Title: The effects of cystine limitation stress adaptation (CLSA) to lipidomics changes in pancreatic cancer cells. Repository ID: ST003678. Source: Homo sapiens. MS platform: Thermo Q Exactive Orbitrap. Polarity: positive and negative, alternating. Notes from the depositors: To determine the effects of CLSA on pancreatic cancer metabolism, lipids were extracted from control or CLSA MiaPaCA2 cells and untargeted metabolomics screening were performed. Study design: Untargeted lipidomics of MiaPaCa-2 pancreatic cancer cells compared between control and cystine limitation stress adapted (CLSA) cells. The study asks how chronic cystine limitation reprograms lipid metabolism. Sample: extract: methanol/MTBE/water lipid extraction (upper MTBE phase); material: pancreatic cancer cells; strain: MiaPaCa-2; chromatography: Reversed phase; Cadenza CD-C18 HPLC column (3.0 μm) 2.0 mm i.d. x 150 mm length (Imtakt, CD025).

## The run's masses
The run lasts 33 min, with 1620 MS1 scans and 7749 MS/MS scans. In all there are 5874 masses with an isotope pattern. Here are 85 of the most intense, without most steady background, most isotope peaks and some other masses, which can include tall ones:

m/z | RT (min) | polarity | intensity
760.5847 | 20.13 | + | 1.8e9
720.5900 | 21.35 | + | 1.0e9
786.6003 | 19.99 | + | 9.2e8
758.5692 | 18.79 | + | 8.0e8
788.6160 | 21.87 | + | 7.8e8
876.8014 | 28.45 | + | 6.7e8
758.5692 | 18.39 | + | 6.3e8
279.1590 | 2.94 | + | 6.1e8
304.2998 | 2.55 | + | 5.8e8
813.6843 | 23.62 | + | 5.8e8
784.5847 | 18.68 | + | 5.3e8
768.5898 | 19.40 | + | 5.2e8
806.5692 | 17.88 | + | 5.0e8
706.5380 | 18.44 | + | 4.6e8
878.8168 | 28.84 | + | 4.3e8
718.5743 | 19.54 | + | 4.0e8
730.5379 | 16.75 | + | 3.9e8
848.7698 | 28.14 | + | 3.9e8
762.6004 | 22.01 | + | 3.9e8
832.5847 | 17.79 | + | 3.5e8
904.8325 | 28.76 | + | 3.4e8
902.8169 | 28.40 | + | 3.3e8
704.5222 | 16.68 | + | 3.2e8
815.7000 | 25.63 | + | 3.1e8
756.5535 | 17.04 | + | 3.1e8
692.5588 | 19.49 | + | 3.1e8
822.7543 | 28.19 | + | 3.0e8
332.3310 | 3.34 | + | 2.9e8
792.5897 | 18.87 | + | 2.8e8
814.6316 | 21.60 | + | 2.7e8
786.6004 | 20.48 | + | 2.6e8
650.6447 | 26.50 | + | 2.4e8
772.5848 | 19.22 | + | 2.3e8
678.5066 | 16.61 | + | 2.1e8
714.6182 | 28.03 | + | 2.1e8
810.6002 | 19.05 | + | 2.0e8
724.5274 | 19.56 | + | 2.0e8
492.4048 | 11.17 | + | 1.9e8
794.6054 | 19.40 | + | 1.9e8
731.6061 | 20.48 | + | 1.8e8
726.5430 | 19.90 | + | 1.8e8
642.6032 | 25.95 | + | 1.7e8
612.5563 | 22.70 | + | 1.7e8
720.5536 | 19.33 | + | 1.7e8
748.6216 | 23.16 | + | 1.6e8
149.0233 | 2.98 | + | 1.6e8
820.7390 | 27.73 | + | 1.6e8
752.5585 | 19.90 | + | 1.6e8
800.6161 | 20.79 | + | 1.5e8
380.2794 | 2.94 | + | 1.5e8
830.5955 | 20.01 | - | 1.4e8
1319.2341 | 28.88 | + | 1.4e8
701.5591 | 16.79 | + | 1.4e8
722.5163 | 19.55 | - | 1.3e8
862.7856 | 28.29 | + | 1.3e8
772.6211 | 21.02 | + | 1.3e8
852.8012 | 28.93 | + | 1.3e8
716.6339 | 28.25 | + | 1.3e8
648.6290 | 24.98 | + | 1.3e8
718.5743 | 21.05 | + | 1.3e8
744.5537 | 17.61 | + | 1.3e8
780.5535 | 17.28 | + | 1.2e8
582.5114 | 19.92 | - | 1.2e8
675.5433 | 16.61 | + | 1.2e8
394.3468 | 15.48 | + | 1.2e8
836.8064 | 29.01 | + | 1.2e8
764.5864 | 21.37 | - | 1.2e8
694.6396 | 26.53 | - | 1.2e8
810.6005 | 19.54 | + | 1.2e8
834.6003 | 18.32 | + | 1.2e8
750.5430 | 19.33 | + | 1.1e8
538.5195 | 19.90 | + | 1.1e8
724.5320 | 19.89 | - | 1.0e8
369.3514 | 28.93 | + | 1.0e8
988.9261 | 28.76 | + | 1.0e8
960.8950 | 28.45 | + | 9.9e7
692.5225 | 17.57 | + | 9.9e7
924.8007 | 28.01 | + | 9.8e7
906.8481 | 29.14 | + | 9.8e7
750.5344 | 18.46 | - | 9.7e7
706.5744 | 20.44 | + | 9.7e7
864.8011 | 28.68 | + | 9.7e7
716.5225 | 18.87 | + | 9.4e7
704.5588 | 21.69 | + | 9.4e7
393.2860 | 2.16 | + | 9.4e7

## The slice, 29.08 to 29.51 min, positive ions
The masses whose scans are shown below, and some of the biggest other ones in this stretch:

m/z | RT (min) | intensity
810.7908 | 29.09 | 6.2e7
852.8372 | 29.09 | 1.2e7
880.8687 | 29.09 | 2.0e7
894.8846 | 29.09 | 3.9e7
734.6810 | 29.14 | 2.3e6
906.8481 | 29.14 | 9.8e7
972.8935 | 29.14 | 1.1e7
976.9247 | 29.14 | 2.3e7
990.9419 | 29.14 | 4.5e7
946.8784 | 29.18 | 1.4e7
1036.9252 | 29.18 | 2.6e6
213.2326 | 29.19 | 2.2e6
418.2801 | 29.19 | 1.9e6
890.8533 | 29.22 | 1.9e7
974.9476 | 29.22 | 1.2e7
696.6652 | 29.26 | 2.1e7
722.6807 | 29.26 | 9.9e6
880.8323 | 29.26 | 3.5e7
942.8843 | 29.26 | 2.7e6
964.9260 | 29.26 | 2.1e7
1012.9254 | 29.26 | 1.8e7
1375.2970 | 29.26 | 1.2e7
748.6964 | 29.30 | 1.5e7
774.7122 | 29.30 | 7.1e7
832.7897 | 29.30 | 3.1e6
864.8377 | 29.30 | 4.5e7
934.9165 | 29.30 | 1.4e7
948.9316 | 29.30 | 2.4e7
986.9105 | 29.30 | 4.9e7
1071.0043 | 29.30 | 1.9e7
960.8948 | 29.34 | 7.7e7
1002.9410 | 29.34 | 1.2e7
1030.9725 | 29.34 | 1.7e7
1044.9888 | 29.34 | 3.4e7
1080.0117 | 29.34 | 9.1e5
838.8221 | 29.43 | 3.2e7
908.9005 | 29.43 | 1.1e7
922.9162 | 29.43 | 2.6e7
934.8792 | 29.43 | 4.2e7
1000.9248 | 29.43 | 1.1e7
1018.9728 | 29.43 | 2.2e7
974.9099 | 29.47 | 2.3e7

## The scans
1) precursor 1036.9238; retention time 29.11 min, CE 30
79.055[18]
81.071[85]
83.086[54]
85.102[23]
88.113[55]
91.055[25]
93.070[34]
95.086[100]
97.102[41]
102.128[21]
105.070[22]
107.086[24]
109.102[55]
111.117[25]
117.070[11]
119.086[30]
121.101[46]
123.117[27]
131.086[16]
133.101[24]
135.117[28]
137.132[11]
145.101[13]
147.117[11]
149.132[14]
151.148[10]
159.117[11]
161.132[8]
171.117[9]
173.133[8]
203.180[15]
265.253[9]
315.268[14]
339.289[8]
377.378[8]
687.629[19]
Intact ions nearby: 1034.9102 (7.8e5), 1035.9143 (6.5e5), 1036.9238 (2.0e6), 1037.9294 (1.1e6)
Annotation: Composition C67H122NO6+; not identified further. Estimated probability 0.96. Likely class: Glycerolipids.
Peak formulas, by exact mass: 687.629 C45H83O4+ | 377.378 C26H49O+ | 339.289 C21H39O3+ | 315.268 C22H35O+ | 265.253 C18H33O+ | 203.180 C15H23+ | 173.133 C13H17+ | 171.117 C13H15+ | 161.132 C12H17+ | 159.117 C12H15+ | 151.148 C11H19+ | 149.132 C11H17+ | 147.117 C11H15+ | 145.101 C11H13+ | 137.132 C10H17+ | 135.117 C10H15+ | 133.101 C10H13+ | 131.086 C10H11+ | 123.117 C9H15+ | 121.101 C9H13+ | 119.086 C9H11+ | 117.070 C9H9+ | 111.117 C8H15+ | 109.102 C8H13+ | 107.086 C8H11+ | 105.070 C8H9+ | 97.102 C7H13+ | 95.086 C7H11+ | 93.070 C7H9+ | 91.055 C7H7+ | 85.102 C6H13+ | 83.086 C6H11+ | 81.071 C6H9+ | 79.055 C6H7+

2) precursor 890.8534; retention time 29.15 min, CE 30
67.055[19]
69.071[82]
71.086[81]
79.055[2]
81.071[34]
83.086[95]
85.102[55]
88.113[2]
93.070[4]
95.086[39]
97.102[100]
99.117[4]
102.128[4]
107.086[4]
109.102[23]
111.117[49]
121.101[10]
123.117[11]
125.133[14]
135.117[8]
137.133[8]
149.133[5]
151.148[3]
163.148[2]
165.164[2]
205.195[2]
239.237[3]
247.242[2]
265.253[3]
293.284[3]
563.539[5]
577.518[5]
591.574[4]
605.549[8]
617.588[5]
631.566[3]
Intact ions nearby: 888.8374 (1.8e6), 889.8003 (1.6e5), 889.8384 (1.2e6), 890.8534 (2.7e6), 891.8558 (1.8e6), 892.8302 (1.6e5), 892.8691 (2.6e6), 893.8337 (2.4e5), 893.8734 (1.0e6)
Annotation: Ion formula probably C57H112NO5+.
Peak formulas, by exact mass: 617.588 C41H77O3+ | 605.549 C39H73O4+ | 577.518 C37H69O4+ | 563.539 C37H71O3+ | 149.133 C11H17+ | 137.133 C10H17+ | 135.117 C10H15+ | 125.133 C9H17+ | 123.117 C9H15+ | 121.101 C9H13+ | 111.117 C8H15+ | 109.102 C8H13+ | 99.117 C7H15+ | 97.102 C7H13+ | 95.086 C7H11+ | 85.102 C6H13+ | 83.086 C6H11+ | 81.071 C6H9+ | 71.086 C5H11+ | 69.071 C5H9+ | 67.055 C5H7+

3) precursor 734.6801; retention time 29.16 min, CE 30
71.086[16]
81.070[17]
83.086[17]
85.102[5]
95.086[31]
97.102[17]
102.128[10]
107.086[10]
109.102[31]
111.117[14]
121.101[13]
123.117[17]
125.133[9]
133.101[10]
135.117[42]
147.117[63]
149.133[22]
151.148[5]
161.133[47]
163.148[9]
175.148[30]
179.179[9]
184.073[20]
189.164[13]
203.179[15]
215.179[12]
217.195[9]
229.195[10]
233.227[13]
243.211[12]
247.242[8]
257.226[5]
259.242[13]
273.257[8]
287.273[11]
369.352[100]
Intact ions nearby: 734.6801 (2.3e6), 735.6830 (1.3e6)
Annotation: Fragments are those of a cholesteryl ester. Mass fits CE 23:3, C50H84O2, as [M+NH4]+. The chain is known only by its carbons and double bonds.
Peak formulas, by exact mass: 369.352 C27H45+ | 287.273 C21H35+ | 273.257 C20H33+ | 259.242 C19H31+ | 257.226 C19H29+ | 247.242 C18H31+ | 243.211 C18H27+ | 233.227 C17H29+ | 229.195 C17H25+ | 217.195 C16H25+ | 215.179 C16H23+ | 203.179 C15H23+ | 189.164 C14H21+ | 179.179 C13H23+ | 175.148 C13H19+ | 163.148 C12H19+ | 161.133 C12H17+ | 151.148 C11H19+ | 149.133 C11H17+ | 147.117 C11H15+ | 135.117 C10H15+ | 133.101 C10H13+ | 125.133 C9H17+ | 123.117 C9H15+ | 121.101 C9H13+ | 111.117 C8H15+ | 109.102 C8H13+ | 107.086 C8H11+ | 102.128 C6H16N+ | 97.102 C7H13+ | 95.086 C7H11+ | 85.102 C6H13+ | 83.086 C6H11+ | 81.070 C6H9+ | 71.086 C5H11+

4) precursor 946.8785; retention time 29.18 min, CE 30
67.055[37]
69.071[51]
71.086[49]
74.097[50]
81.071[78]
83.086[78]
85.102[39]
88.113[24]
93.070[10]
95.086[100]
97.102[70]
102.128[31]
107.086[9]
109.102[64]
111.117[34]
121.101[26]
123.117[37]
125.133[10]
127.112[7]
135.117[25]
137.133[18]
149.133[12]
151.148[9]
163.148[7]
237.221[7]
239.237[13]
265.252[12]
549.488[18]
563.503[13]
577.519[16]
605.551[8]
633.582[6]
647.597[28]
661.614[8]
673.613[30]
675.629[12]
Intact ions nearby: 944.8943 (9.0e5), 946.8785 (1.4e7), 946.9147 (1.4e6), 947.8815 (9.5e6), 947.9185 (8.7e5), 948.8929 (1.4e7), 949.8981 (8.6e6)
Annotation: Composition C60H116NO6+; not identified further. Estimated probability 0.99. Likely class: Glycerolipids.
Peak formulas, by exact mass: 675.629 C44H83O4+ | 673.613 C44H81O4+ | 661.614 C43H81O4+ | 647.597 C42H79O4+ | 633.582 C41H77O4+ | 605.551 C39H73O4+ | 577.519 C37H69O4+ | 563.503 C36H67O4+ | 549.488 C35H65O4+ | 265.252 C18H33O+ | 239.237 C16H31O+ | 237.221 C16H29O+ | 163.148 C12H19+ | 151.148 C11H19+ | 149.133 C11H17+ | 137.133 C10H17+ | 135.117 C10H15+ | 127.112 C8H15O+ | 125.133 C9H17+ | 123.117 C9H15+ | 121.101 C9H13+ | 111.117 C8H15+ | 109.102 C8H13+ | 107.086 C8H11+ | 97.102 C7H13+ | 95.086 C7H11+ | 93.070 C7H9+ | 85.102 C6H13+ | 83.086 C6H11+ | 81.071 C6H9+ | 71.086 C5H11+ | 69.071 C5H9+ | 67.055 C5H7+

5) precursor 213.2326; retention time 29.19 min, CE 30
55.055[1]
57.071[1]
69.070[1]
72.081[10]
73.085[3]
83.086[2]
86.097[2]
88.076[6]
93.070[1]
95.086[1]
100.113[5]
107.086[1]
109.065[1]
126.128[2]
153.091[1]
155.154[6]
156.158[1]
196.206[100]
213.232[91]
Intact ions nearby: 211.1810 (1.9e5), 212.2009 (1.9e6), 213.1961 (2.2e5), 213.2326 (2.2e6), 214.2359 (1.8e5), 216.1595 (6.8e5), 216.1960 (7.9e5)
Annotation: Ion C13H29N2+, likely [M+H]+ of C13H28N2; structure open. Estimated probability 0.96. Likely class: Organonitrogen compounds.
Peak formulas, by exact mass: 213.232 precursor | 196.206 C13H26N+ loss of NH3 | 155.154 C9H19N2+ loss of C4H10 | 100.113 C6H14N+ | 72.081 C4H10N+

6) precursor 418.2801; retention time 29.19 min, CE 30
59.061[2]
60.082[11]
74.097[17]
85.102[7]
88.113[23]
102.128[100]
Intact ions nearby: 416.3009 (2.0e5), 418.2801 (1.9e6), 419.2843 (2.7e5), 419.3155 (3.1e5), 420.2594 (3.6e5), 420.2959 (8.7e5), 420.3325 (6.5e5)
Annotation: Candidate ion formulas, none certain: C21H40NO7+ 0.83. Assuming C21H40NO7+: fragments: 102.128 C6H16N+, 88.113 C5H14N+, 85.102 C6H13+, 74.097 C4H12N+, 60.082 C3H10N+.

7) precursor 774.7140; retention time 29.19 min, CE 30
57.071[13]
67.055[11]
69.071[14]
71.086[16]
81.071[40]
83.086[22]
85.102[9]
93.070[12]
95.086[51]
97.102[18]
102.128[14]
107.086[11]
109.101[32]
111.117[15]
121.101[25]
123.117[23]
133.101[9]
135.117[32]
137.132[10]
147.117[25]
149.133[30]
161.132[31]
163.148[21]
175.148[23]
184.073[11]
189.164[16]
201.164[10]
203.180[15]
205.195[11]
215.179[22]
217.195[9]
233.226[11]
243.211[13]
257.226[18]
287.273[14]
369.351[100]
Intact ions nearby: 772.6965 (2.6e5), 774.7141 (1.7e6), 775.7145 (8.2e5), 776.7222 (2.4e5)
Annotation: Likely the lipid CE 26:4 (C53H88O2, [M+NH4]+). This scan alone may not settle the call. Estimated probability 0.80.
Peak formulas, by exact mass: 369.351 C27H45+ | 287.273 C21H35+ | 257.226 C19H29+ | 243.211 C18H27+ | 233.226 C17H29+ | 217.195 C16H25+ | 215.179 C16H23+ | 205.195 C15H25+ | 203.180 C15H23+ | 201.164 C15H21+ | 189.164 C14H21+ | 175.148 C13H19+ | 163.148 C12H19+ | 161.132 C12H17+ | 149.133 C11H17+ | 147.117 C11H15+ | 137.132 C10H17+ | 135.117 C10H15+ | 133.101 C10H13+ | 123.117 C9H15+ | 121.101 C9H13+ | 111.117 C8H15+ | 109.101 C8H13+ | 107.086 C8H11+ | 97.102 C7H13+ | 95.086 C7H11+ | 93.070 C7H9+ | 85.102 C6H13+ | 83.086 C6H11+ | 81.071 C6H9+ | 71.086 C5H11+ | 69.071 C5H9+ | 67.055 C5H7+ | 57.071 C4H9+

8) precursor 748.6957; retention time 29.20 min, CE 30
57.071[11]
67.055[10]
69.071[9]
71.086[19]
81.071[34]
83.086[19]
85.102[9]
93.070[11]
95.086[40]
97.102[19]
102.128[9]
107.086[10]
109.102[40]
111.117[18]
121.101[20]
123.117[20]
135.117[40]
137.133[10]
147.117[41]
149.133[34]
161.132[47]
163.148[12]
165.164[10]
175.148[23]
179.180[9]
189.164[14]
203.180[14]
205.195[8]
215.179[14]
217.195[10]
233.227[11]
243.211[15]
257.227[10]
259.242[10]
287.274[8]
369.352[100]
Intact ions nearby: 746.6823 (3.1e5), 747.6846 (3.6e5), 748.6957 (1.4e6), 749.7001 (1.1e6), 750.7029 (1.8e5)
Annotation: [M+NH4]+ of CE 24:3, C51H86O2 (rule-based lipid annotation). The chain is known only by its carbons and double bonds.
Peak formulas, by exact mass: 369.352 C27H45+ | 287.274 C21H35+ | 259.242 C19H31+ | 257.227 C19H29+ | 243.211 C18H27+ | 233.227 C17H29+ | 217.195 C16H25+ | 215.179 C16H23+ | 205.195 C15H25+ | 203.180 C15H23+ | 189.164 C14H21+ | 179.180 C13H23+ | 175.148 C13H19+ | 165.164 C12H21+ | 163.148 C12H19+ | 161.132 C12H17+ | 149.133 C11H17+ | 147.117 C11H15+ | 137.133 C10H17+ | 135.117 C10H15+ | 123.117 C9H15+ | 121.101 C9H13+ | 111.117 C8H15+ | 109.102 C8H13+ | 107.086 C8H11+ | 102.128 C6H16N+ | 97.102 C7H13+ | 95.086 C7H11+ | 93.070 C7H9+ | 85.102 C6H13+ | 83.086 C6H11+ | 81.071 C6H9+ | 71.086 C5H11+ | 69.071 C5H9+ | 67.055 C5H7+ | 57.071 C4H9+

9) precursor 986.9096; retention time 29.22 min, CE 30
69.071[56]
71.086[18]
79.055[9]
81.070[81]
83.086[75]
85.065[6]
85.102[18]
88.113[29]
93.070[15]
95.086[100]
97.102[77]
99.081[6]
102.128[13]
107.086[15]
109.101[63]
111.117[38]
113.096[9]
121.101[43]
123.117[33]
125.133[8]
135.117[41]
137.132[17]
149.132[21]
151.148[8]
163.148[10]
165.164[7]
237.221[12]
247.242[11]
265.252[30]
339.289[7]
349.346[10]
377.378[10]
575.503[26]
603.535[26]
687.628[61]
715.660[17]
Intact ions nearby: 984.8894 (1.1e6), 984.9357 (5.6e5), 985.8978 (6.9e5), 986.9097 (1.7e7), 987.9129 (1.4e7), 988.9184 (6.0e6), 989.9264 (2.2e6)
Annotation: Composition C63H120NO6+; not identified further. Estimated probability 1.00. Likely class: Glycerolipids.
Peak formulas, by exact mass: 715.660 C47H87O4+ | 687.628 C45H83O4+ | 603.535 C39H71O4+ | 575.503 C37H67O4+ | 377.378 C26H49O+ | 349.346 C24H45O+ | 339.289 C21H39O3+ | 265.252 C18H33O+ | 247.242 C18H31+ | 237.221 C16H29O+ | 165.164 C12H21+ | 163.148 C12H19+ | 151.148 C11H19+ | 149.132 C11H17+ | 137.132 C10H17+ | 135.117 C10H15+ | 125.133 C9H17+ | 123.117 C9H15+ | 121.101 C9H13+ | 113.096 C7H13O+ | 111.117 C8H15+ | 109.101 C8H13+ | 107.086 C8H11+ | 99.081 C6H11O+ | 97.102 C7H13+ | 95.086 C7H11+ | 93.070 C7H9+ | 85.102 C6H13+ | 85.065 C5H9O+ | 83.086 C6H11+ | 81.070 C6H9+ | 79.055 C6H7+ | 71.086 C5H11+ | 69.071 C5H9+

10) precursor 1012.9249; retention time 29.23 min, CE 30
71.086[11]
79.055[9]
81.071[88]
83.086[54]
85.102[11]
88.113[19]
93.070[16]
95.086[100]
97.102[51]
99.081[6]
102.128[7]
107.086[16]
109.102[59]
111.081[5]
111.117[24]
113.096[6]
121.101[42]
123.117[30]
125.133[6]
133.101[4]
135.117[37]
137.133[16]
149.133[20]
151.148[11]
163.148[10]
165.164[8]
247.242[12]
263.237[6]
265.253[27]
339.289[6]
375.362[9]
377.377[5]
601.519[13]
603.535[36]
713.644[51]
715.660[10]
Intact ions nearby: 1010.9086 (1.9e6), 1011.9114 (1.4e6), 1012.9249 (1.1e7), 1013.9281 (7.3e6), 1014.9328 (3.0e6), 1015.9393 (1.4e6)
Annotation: Ion C65H122NO6+, likely [M+NH4]+ of C65H118O6; structure open. Estimated probability 0.98. Likely class: Glycerolipids.
Peak formulas, by exact mass: 715.660 C47H87O4+ | 713.644 C47H85O4+ | 603.535 C39H71O4+ | 601.519 C39H69O4+ | 377.377 C26H49O+ | 375.362 C26H47O+ | 339.289 C21H39O3+ | 265.253 C18H33O+ | 263.237 C18H31O+ | 247.242 C18H31+ | 165.164 C12H21+ | 163.148 C12H19+ | 151.148 C11H19+ | 149.133 C11H17+ | 137.133 C10H17+ | 135.117 C10H15+ | 133.101 C10H13+ | 125.133 C9H17+ | 123.117 C9H15+ | 121.101 C9H13+ | 113.096 C7H13O+ | 111.117 C8H15+ | 111.081 C7H11O+ | 109.102 C8H13+ | 107.086 C8H11+ | 99.081 C6H11O+ | 97.102 C7H13+ | 95.086 C7H11+ | 93.070 C7H9+ | 85.102 C6H13+ | 83.086 C6H11+ | 81.071 C6H9+ | 79.055 C6H7+ | 71.086 C5H11+

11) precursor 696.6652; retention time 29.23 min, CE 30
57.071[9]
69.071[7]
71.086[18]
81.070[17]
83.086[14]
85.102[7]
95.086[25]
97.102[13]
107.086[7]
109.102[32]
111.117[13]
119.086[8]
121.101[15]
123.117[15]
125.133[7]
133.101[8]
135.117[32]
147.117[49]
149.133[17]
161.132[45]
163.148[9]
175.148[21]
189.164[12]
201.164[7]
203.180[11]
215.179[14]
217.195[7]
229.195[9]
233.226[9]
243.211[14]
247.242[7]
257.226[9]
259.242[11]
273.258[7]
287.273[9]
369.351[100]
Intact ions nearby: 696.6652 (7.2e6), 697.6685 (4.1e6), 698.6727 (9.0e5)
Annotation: CE 20:1, C47H82O2, [M+NH4]+; cholesteryl ester by its class-specific fragments.
Peak formulas, by exact mass: 369.351 C27H45+ | 287.273 C21H35+ | 273.258 C20H33+ | 259.242 C19H31+ | 257.226 C19H29+ | 247.242 C18H31+ | 243.211 C18H27+ | 233.226 C17H29+ | 229.195 C17H25+ | 217.195 C16H25+ | 215.179 C16H23+ | 203.180 C15H23+ | 201.164 C15H21+ | 189.164 C14H21+ | 175.148 C13H19+ | 163.148 C12H19+ | 161.132 C12H17+ | 149.133 C11H17+ | 147.117 C11H15+ | 135.117 C10H15+ | 133.101 C10H13+ | 125.133 C9H17+ | 123.117 C9H15+ | 121.101 C9H13+ | 119.086 C9H11+ | 111.117 C8H15+ | 109.102 C8H13+ | 107.086 C8H11+ | 97.102 C7H13+ | 95.086 C7H11+ | 85.102 C6H13+ | 83.086 C6H11+ | 81.070 C6H9+ | 71.086 C5H11+ | 69.071 C5H9+ | 57.071 C4H9+

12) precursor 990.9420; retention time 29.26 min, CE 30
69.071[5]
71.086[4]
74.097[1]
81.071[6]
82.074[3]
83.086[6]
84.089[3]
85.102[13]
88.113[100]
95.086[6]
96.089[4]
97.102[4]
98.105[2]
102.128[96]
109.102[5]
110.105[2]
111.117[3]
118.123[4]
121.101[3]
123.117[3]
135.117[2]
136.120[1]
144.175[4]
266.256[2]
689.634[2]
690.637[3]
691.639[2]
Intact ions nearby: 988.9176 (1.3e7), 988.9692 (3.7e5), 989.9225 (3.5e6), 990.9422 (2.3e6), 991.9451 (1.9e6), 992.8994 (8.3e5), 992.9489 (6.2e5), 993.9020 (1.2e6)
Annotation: Ion formula probably C63H124NO6+. This scan alone may not settle the call. Estimated probability 0.82.
Peak formulas, by exact mass: 109.102 C8H13+ | 97.102 C7H13+ | 95.086 C7H11+ | 85.102 C6H13+ | 83.086 C6H11+ | 81.071 C6H9+ | 71.086 C5H11+ | 69.071 C5H9+

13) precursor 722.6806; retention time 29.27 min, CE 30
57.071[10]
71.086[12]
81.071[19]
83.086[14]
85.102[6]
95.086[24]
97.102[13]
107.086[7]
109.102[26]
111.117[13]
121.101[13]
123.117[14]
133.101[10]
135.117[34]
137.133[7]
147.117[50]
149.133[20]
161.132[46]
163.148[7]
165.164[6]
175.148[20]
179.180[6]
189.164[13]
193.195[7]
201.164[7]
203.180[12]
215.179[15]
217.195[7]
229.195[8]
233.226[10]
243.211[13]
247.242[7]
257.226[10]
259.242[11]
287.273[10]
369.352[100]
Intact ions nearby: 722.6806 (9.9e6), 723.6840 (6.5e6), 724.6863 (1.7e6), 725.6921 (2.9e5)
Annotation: Fragments are those of a cholesteryl ester. Mass fits CE 22:2, C49H84O2, as [M+NH4]+. Double-bond position and branching are not determined.
Peak formulas, by exact mass: 369.352 C27H45+ | 287.273 C21H35+ | 259.242 C19H31+ | 257.226 C19H29+ | 247.242 C18H31+ | 243.211 C18H27+ | 233.226 C17H29+ | 229.195 C17H25+ | 217.195 C16H25+ | 215.179 C16H23+ | 203.180 C15H23+ | 201.164 C15H21+ | 193.195 C14H25+ | 189.164 C14H21+ | 179.180 C13H23+ | 175.148 C13H19+ | 165.164 C12H21+ | 163.148 C12H19+ | 161.132 C12H17+ | 149.133 C11H17+ | 147.117 C11H15+ | 137.133 C10H17+ | 135.117 C10H15+ | 133.101 C10H13+ | 123.117 C9H15+ | 121.101 C9H13+ | 111.117 C8H15+ | 109.102 C8H13+ | 107.086 C8H11+ | 97.102 C7H13+ | 95.086 C7H11+ | 85.102 C6H13+ | 83.086 C6H11+ | 81.071 C6H9+ | 71.086 C5H11+ | 57.071 C4H9+

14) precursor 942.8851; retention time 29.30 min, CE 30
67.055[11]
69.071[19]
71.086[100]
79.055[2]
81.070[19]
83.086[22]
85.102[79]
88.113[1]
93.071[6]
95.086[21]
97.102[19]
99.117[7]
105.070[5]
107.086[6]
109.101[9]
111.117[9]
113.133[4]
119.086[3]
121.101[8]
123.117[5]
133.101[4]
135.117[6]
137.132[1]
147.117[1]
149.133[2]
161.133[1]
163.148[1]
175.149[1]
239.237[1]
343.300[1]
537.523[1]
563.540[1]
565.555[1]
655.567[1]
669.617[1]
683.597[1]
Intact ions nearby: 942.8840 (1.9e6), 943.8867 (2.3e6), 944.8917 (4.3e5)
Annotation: Ion formula probably C61H116NO5+. Estimated probability 0.61.
Peak formulas, by exact mass: 135.117 C10H15+ | 133.101 C10H13+ | 123.117 C9H15+ | 121.101 C9H13+ | 113.133 C8H17+ | 111.117 C8H15+ | 109.101 C8H13+ | 107.086 C8H11+ | 105.070 C8H9+ | 99.117 C7H15+ | 97.102 C7H13+ | 95.086 C7H11+ | 93.071 C7H9+ | 85.102 C6H13+ | 83.086 C6H11+ | 81.070 C6H9+ | 71.086 C5H11+ | 69.071 C5H9+ | 67.055 C5H7+

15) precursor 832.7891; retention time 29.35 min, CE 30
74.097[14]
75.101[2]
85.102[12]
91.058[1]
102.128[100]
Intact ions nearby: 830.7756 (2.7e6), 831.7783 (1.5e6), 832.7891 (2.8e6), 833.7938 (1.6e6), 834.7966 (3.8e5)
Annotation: Small ions: 102.128 C6H16N+, 85.102 C6H13+, 74.097 C4H12N+.

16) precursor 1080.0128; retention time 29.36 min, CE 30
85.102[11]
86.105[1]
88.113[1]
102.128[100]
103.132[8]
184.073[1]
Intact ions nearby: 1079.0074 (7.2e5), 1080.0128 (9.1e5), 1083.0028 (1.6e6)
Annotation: Small ions: 102.128 C6H16N+, 85.102 C6H13+.

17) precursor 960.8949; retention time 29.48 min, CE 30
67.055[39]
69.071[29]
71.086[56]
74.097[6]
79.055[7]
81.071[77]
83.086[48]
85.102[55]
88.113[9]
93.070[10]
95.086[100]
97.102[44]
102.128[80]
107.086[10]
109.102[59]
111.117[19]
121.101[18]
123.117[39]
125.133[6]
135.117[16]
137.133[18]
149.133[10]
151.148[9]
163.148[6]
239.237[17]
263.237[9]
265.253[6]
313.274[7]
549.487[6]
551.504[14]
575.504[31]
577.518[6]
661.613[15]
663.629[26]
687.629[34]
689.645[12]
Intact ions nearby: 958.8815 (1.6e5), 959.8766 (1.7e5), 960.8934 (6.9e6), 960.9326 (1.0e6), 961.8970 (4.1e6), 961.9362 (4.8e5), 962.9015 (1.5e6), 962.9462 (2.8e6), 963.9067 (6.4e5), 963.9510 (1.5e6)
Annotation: Composition C61H118NO6+; not identified further. Estimated probability 0.92. Likely class: Glycerolipids. This scan alone may not settle the call.
Peak formulas, by exact mass: 689.645 C45H85O4+ | 687.629 C45H83O4+ | 663.629 C43H83O4+ | 661.613 C43H81O4+ | 577.518 C37H69O4+ | 575.504 C37H67O4+ | 551.504 C35H67O4+ | 549.487 C35H65O4+ | 313.274 C19H37O3+ | 265.253 C18H33O+ | 263.237 C18H31O+ | 239.237 C16H31O+ | 163.148 C12H19+ | 151.148 C11H19+ | 149.133 C11H17+ | 137.133 C10H17+ | 135.117 C10H15+ | 125.133 C9H17+ | 123.117 C9H15+ | 121.101 C9H13+ | 111.117 C8H15+ | 109.102 C8H13+ | 107.086 C8H11+ | 97.102 C7H13+ | 95.086 C7H11+ | 93.070 C7H9+ | 85.102 C6H13+ | 83.086 C6H11+ | 81.071 C6H9+ | 79.055 C6H7+ | 71.086 C5H11+ | 69.071 C5H9+ | 67.055 C5H7+

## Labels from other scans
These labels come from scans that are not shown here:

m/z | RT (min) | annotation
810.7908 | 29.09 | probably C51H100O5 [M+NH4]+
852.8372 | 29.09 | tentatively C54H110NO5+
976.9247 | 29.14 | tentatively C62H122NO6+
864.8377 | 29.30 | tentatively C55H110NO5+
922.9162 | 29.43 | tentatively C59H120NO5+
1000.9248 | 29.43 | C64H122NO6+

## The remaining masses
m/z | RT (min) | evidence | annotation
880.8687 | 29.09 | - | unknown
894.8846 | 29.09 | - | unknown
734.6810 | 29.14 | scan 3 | CE 23:3, C50H84O2 [M+NH4]+
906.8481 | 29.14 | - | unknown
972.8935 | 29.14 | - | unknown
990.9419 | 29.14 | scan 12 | tentatively C63H124NO6+
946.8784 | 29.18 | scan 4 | C60H116NO6+
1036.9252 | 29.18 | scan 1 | C67H122NO6+
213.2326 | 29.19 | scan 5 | probably C13H28N2 [M+H]+
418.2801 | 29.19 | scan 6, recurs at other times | unknown (perhaps background, or a peak's tail)
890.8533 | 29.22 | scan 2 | tentatively C57H112NO5+
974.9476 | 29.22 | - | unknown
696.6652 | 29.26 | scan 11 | CE 20:1, C47H82O2 [M+NH4]+
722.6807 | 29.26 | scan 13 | CE 22:2, C49H84O2 [M+NH4]+
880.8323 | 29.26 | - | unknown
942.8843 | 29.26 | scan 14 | tentatively C61H116NO5+
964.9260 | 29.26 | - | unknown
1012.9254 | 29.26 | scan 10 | probably C65H118O6 [M+NH4]+
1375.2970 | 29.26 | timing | probably [2M+NH4]+ of the molecule that gives 696.6652 (CE 20:1)
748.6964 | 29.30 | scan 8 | CE 24:3, C51H86O2 [M+NH4]+
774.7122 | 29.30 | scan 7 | likely CE 26:4, C53H88O2 [M+NH4]+
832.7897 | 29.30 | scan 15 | unknown
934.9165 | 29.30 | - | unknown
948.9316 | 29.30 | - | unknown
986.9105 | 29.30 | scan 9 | C63H120NO6+
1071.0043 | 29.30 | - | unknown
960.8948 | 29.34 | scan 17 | probably C61H118NO6+
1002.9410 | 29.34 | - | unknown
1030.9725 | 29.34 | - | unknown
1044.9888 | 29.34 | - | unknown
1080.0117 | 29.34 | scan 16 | unknown
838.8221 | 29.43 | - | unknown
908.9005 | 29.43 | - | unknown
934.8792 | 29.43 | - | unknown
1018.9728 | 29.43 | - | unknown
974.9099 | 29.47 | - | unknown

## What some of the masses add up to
- At 29.26 min, 2 masses probably come from one molecule, CE 20:1 (C47H82O2): 696.6652 [M+NH4]+ and 1375.2970 [2M+NH4]+.